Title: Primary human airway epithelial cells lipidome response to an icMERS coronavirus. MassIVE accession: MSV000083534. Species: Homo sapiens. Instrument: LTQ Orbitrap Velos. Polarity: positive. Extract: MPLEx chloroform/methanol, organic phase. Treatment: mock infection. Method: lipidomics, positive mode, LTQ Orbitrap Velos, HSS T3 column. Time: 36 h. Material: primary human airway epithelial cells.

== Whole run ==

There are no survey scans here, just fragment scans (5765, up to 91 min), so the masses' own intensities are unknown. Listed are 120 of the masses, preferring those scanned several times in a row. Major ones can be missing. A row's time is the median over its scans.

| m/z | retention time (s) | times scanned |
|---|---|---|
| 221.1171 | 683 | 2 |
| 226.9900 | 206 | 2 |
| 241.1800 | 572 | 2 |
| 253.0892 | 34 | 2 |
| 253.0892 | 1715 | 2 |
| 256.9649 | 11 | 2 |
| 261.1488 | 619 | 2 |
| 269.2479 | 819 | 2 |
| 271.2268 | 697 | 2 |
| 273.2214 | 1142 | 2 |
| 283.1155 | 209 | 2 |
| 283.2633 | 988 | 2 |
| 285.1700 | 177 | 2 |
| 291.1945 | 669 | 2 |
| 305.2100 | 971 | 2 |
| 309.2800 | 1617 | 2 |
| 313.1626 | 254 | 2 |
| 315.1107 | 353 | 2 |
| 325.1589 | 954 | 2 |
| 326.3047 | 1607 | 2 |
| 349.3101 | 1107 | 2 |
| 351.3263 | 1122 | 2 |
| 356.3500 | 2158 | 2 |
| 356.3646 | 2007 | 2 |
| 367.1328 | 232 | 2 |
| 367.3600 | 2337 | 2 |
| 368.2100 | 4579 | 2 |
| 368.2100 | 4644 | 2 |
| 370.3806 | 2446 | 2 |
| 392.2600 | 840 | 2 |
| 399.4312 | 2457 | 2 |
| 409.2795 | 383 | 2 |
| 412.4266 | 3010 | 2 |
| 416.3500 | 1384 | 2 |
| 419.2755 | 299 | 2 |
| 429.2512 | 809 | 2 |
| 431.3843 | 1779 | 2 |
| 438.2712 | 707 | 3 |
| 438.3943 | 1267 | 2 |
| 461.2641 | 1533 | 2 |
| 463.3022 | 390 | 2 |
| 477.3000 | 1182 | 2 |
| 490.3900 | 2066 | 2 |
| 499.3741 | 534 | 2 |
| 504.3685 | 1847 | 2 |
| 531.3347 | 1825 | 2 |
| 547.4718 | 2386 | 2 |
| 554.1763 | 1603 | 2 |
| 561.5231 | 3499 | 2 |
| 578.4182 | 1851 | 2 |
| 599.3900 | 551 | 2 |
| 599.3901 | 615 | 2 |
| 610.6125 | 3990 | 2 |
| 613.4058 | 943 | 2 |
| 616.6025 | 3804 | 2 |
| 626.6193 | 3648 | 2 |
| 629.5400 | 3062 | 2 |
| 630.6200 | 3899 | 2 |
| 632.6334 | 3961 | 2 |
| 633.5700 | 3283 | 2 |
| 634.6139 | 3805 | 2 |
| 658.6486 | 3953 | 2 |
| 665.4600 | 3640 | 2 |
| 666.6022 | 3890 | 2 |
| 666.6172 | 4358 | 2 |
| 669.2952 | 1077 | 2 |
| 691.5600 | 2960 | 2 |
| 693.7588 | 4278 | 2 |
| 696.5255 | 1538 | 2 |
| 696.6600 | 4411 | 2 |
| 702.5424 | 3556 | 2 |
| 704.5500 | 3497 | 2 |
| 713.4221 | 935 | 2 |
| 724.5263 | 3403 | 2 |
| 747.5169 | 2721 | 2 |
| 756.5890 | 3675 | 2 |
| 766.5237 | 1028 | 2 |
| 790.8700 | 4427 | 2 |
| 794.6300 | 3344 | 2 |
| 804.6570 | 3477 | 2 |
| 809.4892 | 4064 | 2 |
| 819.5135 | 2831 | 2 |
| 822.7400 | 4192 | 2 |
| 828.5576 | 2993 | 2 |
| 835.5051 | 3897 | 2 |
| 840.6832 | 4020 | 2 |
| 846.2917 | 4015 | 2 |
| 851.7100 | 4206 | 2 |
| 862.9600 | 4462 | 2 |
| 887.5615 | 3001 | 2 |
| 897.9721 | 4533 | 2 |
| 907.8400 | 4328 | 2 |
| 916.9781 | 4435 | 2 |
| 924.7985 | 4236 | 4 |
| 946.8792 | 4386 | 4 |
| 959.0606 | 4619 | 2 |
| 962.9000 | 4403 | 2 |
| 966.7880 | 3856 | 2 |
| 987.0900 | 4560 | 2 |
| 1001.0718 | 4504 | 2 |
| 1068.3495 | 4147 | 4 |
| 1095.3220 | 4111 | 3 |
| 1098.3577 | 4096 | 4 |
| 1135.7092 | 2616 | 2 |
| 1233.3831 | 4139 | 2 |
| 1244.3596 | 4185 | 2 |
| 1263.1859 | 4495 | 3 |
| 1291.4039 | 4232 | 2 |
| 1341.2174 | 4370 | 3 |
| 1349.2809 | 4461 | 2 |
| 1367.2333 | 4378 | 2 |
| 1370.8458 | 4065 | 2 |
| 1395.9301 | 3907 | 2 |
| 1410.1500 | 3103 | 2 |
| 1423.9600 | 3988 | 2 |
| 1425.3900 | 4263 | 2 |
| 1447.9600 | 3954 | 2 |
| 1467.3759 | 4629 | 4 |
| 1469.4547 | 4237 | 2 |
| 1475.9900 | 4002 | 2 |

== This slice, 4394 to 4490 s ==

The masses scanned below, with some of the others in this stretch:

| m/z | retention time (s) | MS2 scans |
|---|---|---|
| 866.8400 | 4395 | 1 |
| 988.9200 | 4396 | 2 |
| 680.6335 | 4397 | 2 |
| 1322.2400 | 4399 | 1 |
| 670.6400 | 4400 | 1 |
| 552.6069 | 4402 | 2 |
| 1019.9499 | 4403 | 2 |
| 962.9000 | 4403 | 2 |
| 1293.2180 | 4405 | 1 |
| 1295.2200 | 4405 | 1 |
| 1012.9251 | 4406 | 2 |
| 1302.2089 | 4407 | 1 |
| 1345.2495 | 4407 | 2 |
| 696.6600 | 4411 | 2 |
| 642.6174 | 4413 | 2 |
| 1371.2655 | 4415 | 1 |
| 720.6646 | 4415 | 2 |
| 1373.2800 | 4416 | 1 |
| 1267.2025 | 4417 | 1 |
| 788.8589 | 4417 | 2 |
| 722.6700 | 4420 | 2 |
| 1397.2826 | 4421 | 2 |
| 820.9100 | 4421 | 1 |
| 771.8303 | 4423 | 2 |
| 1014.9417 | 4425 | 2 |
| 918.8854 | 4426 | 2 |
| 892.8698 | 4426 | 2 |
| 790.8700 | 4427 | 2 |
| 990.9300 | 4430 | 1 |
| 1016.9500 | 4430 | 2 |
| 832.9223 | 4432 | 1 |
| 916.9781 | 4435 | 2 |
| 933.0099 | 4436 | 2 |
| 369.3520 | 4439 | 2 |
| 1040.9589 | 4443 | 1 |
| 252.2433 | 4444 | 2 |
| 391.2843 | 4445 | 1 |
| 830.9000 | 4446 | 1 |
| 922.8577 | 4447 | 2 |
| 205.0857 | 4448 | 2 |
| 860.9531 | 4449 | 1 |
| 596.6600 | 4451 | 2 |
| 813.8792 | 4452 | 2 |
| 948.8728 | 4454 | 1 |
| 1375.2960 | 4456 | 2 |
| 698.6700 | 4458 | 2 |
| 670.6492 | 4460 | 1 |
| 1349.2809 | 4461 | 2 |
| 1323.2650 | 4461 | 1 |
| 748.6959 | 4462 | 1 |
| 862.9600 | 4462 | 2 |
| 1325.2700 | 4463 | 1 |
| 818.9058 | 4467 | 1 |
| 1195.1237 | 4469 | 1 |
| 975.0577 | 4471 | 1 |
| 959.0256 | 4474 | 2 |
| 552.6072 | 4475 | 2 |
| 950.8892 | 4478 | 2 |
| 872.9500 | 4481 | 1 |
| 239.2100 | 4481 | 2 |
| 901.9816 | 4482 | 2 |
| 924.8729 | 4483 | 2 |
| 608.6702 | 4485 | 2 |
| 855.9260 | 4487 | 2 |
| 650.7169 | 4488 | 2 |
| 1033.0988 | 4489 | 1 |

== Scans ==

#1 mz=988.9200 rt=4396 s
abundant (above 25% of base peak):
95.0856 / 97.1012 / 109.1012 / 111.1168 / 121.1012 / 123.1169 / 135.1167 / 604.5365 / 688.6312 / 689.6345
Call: Tentative composition C63H120NO6+. The selected precursor is its M+2 isotope peak. Confidence 0.57.

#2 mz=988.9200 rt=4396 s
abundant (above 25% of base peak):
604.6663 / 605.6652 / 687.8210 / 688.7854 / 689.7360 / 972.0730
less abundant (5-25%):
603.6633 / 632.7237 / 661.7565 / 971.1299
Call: Ion formula C63H120NO6+; adduct and structure open. Confidence 0.91. Class: Glycerolipids. The selected precursor is its M+2 isotope peak.

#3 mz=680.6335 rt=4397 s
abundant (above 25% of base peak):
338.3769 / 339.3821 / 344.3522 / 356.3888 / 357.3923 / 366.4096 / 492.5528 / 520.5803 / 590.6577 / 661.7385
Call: Tentative composition C46H82NO2+. This scan alone may not settle the call. Confidence 0.74.
Peak assignments: 520.5803 C36H74N+; 492.5528 C34H70N+; 366.4096 C25H52N+; 356.3888 C23H50NO+; 344.3522 C21H46NO2+; 338.3769 C23H48N+

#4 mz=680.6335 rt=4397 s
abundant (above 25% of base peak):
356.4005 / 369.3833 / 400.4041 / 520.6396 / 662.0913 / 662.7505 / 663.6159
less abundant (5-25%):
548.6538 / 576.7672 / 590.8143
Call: Tentative composition C46H82NO2+.

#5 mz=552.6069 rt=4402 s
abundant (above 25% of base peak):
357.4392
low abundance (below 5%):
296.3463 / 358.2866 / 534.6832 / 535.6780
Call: Tentative composition C37H78NO+. Some main peaks are unassigned, so the spectrum may be mixed.

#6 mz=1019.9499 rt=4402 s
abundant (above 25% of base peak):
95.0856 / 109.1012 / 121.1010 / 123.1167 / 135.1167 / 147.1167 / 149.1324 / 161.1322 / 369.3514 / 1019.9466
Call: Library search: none. No formula scored well. Low-mass fragments fit 161.1322 C12H17+, 149.1324 C11H17+, 147.1167 C11H15+, 135.1167 C10H15+, 123.1167 C9H15+, 121.1010 C9H13+, 109.1012 C8H13+, 95.0856 C7H11+.

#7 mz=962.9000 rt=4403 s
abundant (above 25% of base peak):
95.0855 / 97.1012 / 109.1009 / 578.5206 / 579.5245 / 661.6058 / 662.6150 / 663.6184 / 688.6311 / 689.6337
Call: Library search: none. No formula scored well. Low-mass fragments fit 109.1009 C8H13+, 97.1012 C7H13+, 95.0855 C7H11+.

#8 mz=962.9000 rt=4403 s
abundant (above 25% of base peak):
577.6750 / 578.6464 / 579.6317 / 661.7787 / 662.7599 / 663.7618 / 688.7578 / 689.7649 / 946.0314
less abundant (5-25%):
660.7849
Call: Tentative composition C61H118NO6+. The selected precursor is its M+2 isotope peak.

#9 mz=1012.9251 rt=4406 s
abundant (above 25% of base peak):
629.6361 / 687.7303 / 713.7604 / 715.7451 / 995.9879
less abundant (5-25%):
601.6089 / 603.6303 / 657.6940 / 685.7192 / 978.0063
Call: Tentative composition C65H122NO6+.

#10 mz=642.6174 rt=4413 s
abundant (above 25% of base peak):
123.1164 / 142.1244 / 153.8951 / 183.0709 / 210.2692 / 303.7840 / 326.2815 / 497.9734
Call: Tentatively Cholesteryl palmitate, CCCCCCCCCCCCCCCC(=O)OC1CCC2(C)C(=CCC3C2CCC2(C)C(C(C)CCCC(C)C)CCC32)C1 or a related isomer (C43H76O2, [M+NH4]+).

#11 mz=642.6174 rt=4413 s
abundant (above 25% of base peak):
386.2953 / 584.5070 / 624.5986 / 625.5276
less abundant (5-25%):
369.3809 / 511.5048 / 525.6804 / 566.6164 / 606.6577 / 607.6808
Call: Tentative composition C43H80NO2+. This scan alone may not settle the call.

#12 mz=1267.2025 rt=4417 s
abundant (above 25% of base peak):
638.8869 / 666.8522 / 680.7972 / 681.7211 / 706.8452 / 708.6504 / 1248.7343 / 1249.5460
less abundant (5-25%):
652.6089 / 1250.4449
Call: Tentative composition C86H156NO4+. Another ion of the same compound would help confirm this.

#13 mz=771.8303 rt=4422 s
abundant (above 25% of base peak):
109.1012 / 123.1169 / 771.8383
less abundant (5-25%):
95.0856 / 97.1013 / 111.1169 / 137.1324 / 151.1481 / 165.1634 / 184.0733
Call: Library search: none. No formula scored well. Low-mass fragments fit 165.1634 C12H21+, 151.1481 C11H19+, 137.1324 C10H17+, 123.1169 C9H15+, 111.1169 C8H15+, 109.1012 C8H13+, 97.1013 C7H13+, 95.0856 C7H11+.

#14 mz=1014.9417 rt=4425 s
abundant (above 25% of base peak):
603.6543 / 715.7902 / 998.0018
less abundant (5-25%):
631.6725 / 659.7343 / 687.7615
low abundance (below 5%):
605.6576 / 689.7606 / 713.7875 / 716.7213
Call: Tentative composition C65H124NO6+. Confidence 0.75.
Peak assignments: 713.7875 C51H101+; 631.6725 C44H87O+

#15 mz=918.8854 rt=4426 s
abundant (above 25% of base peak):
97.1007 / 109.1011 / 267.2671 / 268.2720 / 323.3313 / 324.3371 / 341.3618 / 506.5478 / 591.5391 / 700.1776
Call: Tentative composition C59H116NO5+.

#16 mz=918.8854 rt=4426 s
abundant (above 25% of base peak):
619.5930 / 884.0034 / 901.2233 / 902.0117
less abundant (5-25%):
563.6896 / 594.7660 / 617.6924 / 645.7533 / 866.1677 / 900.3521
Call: Tentative composition C59H116NO5+.

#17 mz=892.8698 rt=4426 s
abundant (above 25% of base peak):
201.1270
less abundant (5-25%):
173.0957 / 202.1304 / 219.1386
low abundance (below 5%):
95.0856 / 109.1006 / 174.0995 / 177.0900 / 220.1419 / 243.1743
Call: Tentative composition C57H114NO5+.
Peak assignments: 243.1743 C17H23O+; 219.1386 C14H19O2+; 201.1270 C14H17O+; 173.0957 C12H13O+; 95.0856 C7H11+

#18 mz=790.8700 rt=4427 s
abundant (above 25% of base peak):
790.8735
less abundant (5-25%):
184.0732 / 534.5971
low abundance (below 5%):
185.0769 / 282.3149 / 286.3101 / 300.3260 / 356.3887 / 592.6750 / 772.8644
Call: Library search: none. No formula scored well. Mass differences fit H2O to 772.8644.

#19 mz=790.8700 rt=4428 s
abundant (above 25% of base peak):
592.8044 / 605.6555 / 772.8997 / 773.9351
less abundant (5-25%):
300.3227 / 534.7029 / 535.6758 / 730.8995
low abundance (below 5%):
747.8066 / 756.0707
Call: Tentative composition C54H112NO+. This scan alone may not settle the call.

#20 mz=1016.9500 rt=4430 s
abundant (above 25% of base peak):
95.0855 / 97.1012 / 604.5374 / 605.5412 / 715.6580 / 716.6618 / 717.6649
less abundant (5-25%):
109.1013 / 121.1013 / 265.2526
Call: Tentative composition C65H124NO6+. The selected precursor is its M+2 isotope peak. Confidence 0.52.

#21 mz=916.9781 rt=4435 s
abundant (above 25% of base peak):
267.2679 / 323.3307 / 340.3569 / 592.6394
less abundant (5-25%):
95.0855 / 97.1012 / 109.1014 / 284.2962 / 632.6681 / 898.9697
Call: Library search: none. No formula scored well. Mass differences fit H2O to 898.9697. Low-mass fragments fit 109.1014 C8H13+, 97.1012 C7H13+, 95.0855 C7H11+.

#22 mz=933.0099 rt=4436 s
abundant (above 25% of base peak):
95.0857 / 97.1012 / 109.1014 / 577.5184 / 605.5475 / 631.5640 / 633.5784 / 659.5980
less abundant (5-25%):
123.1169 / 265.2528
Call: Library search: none. No formula scored well. Low-mass fragments fit 123.1169 C9H15+, 109.1014 C8H13+, 97.1012 C7H13+, 95.0857 C7H11+.

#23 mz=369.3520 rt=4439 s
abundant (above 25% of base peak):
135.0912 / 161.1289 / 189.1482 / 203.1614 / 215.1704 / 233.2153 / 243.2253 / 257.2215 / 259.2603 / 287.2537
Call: Ion formula C27H45+; adduct and structure open. This scan alone may not settle the call. Some main peaks are unassigned, so the spectrum may be mixed.

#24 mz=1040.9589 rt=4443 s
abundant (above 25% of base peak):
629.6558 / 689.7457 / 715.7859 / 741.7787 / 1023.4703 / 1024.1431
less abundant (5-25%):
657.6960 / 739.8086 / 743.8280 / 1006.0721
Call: Tentative composition C67H126NO6+.

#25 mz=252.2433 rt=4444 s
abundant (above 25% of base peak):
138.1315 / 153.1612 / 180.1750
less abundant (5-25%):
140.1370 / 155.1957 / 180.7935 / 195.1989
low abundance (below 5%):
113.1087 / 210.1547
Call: Likely formula C15H29N3 ([M+H]+, ion C15H30N3+). This scan alone may not settle the call. Confidence 0.91.
Peak assignments: 180.1750 C12H22N+ loss of C3H8N2

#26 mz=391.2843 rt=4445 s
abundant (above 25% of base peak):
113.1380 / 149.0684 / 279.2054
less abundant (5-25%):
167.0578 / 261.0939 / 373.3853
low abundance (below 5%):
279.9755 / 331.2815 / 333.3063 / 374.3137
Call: Tentative composition C24H39O4+. Some main peaks are unassigned, so the spectrum may be mixed.

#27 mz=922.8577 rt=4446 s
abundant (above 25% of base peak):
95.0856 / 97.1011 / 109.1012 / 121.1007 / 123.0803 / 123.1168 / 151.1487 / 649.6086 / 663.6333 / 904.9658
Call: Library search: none. No formula scored well. Low-mass fragments fit 151.1487 C11H19+, 123.1168 C9H15+, 121.1007 C9H13+, 109.1012 C8H13+, 97.1011 C7H13+, 95.0856 C7H11+.

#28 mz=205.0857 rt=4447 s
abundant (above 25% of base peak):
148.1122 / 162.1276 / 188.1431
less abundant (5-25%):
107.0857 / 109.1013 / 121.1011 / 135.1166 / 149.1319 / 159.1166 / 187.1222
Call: Tentative composition C12H13O3+. This spectrum alone may not be enough to confirm it.

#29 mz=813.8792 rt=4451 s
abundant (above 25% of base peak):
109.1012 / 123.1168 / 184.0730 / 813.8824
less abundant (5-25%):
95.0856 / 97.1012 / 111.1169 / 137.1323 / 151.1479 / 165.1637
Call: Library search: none. No formula scored well. Low-mass fragments fit 165.1637 C12H21+, 151.1479 C11H19+, 137.1323 C10H17+, 123.1168 C9H15+, 111.1169 C8H15+, 109.1012 C8H13+, 97.1012 C7H13+, 95.0856 C7H11+.

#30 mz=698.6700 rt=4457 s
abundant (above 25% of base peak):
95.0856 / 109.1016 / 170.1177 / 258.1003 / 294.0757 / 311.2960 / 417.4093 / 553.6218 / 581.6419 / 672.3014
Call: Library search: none. No formula scored well. Low-mass fragments fit 109.1016 C8H13+, 95.0856 C7H11+.

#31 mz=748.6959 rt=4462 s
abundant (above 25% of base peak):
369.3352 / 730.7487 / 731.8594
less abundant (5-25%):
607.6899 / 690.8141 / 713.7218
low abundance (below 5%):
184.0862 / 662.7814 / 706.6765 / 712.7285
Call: Tentative composition C51H90NO2+.

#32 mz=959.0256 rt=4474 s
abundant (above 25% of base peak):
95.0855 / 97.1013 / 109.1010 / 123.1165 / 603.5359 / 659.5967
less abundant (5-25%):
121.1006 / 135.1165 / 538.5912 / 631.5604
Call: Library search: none. No formula scored well. Low-mass fragments fit 135.1165 C10H15+, 123.1165 C9H15+, 109.1010 C8H13+, 97.1013 C7H13+, 95.0855 C7H11+.

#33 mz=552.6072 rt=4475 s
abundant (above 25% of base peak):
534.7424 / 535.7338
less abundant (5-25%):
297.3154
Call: Tentative composition C37H78NO+.

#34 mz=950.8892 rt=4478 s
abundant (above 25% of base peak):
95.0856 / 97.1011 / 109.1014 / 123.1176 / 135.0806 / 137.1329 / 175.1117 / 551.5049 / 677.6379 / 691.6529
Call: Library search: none. No formula scored well. Low-mass fragments fit 137.1329 C10H17+, 123.1176 C9H15+, 109.1014 C8H13+, 97.1011 C7H13+, 95.0856 C7H11+.

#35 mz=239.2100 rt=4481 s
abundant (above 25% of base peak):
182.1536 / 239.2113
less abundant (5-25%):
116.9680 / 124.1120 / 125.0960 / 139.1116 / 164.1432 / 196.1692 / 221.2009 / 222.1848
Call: Likely formula C14H26N2O ([M+H]+, ion C14H27N2O+). Confidence 0.72.
Peak assignments: 239.2113 C14H27N2O+ (precursor); 222.1848 C14H24NO+ loss of NH3; 221.2009 C14H25N2+ loss of H2O; 196.1692 C12H22NO+ loss of C2H5N; 182.1536 C11H20NO+ loss of C3H7N; 164.1432 C11H18N+ loss of C3H9NO; 139.1116 C9H15O+; 125.0960 C8H13O+; 124.1120 C8H14N+

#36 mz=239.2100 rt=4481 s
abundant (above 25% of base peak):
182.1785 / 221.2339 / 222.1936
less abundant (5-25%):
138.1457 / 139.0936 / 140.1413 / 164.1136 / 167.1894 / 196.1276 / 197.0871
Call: Ion formula C14H27N2O+; adduct and structure open. This scan alone may not settle the call. Some main peaks are unassigned, so the spectrum may be mixed.

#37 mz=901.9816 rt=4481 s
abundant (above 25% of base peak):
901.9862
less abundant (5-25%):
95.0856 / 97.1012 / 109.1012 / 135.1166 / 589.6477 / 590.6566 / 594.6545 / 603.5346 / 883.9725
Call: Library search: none. No formula scored well. Mass differences fit H2O to 883.9725. Low-mass fragments fit 135.1166 C10H15+, 109.1012 C8H13+, 97.1012 C7H13+, 95.0856 C7H11+.

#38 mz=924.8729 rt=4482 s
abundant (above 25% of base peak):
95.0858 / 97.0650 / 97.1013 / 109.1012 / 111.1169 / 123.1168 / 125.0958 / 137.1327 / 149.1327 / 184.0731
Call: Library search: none. No formula scored well. Low-mass fragments fit 149.1327 C11H17+, 137.1327 C10H17+, 123.1168 C9H15+, 111.1169 C8H15+, 109.1012 C8H13+, 97.1013 C7H13+, 95.0858 C7H11+.

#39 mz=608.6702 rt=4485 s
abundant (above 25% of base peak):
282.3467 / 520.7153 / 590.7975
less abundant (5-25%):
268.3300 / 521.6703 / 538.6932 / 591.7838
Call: Ion formula C41H86NO+; adduct and structure open. This scan alone may not settle the call.

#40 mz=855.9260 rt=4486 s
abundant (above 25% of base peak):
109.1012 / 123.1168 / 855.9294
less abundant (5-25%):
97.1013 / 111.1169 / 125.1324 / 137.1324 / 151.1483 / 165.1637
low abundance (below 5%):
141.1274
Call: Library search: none. No formula scored well. Low-mass fragments fit 165.1637 C12H21+, 151.1483 C11H19+, 137.1324 C10H17+, 125.1324 C9H17+, 123.1168 C9H15+, 111.1169 C8H15+, 109.1012 C8H13+, 97.1013 C7H13+.

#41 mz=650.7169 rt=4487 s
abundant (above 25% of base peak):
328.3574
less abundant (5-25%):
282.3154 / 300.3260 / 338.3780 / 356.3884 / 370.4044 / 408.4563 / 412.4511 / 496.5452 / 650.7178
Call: Tentative composition C44H92NO+. Confidence 0.68.
Peak assignments: 650.7178 C44H92NO+ (precursor); 496.5452 C33H70NO+; 412.4511 C27H58NO+; 408.4563 C28H58N+; 370.4044 C24H52NO+; 356.3884 C23H50NO+; 338.3780 C23H48N+; 328.3574 C21H46NO+; 300.3260 C19H42NO+; 282.3154 C19H40N+

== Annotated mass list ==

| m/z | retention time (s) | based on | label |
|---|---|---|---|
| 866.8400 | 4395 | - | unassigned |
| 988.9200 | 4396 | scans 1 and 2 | perhaps an isotope peak of C63H120NO6+ |
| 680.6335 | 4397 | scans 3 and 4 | tentatively C46H82NO2+ |
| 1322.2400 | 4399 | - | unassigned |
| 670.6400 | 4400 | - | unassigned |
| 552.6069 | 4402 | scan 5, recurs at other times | tentatively C37H78NO+ (the spectrum may be mixed) (perhaps background, or a peak's tail) |
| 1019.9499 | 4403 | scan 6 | unassigned |
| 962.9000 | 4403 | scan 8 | perhaps an isotope peak of C61H118NO6+ |
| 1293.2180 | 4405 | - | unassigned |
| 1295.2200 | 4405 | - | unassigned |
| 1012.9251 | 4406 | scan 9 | tentatively C65H122NO6+ |
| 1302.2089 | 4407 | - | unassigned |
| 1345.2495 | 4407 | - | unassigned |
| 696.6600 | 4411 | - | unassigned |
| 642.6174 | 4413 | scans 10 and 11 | tentatively Cholesteryl palmitate or an isomer, C43H76O2 [M+NH4]+ |
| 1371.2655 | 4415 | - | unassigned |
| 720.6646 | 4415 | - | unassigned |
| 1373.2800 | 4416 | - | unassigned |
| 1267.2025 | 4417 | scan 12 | tentatively C86H156NO4+ |
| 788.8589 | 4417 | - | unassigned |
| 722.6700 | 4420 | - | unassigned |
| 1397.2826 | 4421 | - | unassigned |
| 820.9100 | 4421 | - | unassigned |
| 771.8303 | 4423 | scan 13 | unassigned |
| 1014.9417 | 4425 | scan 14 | tentatively C65H124NO6+ |
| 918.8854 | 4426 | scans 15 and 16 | tentatively C59H116NO5+ |
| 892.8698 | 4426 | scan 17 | tentatively C57H114NO5+ |
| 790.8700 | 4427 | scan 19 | tentatively C54H112NO+ |
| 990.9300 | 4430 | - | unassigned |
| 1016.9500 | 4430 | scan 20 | perhaps an isotope peak of C65H124NO6+ |
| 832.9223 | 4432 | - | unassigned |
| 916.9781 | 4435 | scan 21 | unassigned |
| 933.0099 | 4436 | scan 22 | unassigned |
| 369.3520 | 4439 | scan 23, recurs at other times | probably C27H45+ (the spectrum may be mixed) (perhaps background, or a peak's tail) |
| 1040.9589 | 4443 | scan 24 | tentatively C67H126NO6+ |
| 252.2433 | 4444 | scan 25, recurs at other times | probably C15H29N3 [M+H]+ (perhaps background, or a peak's tail) |
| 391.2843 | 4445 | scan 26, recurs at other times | tentatively C24H39O4+ (the spectrum may be mixed) (perhaps background, or a peak's tail) |
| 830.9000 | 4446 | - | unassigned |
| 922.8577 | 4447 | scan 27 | unassigned |
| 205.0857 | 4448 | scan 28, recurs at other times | tentatively C12H13O3+ (perhaps background, or a peak's tail) |
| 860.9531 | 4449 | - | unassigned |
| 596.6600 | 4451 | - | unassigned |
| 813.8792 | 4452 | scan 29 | unassigned |
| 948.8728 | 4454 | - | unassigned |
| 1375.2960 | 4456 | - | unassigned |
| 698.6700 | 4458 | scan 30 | unassigned |
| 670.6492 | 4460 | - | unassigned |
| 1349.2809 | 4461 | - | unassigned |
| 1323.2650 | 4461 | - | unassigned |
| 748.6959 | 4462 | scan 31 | tentatively C51H90NO2+ |
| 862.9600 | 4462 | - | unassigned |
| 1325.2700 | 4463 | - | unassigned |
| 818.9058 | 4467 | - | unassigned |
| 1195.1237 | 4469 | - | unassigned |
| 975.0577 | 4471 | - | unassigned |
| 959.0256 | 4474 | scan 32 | unassigned |
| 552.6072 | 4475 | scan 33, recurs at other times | tentatively C37H78NO+ (perhaps background, or a peak's tail) |
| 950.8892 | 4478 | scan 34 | unassigned |
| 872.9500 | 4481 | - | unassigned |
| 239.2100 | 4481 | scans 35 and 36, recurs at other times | probably C14H26N2O [M+H]+ (perhaps background, or a peak's tail) |
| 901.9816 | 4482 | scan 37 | unassigned |
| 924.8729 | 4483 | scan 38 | unassigned |
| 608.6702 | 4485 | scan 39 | probably C41H86NO+ |
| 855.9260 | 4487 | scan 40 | unassigned |
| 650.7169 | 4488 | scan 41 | tentatively C44H92NO+ |
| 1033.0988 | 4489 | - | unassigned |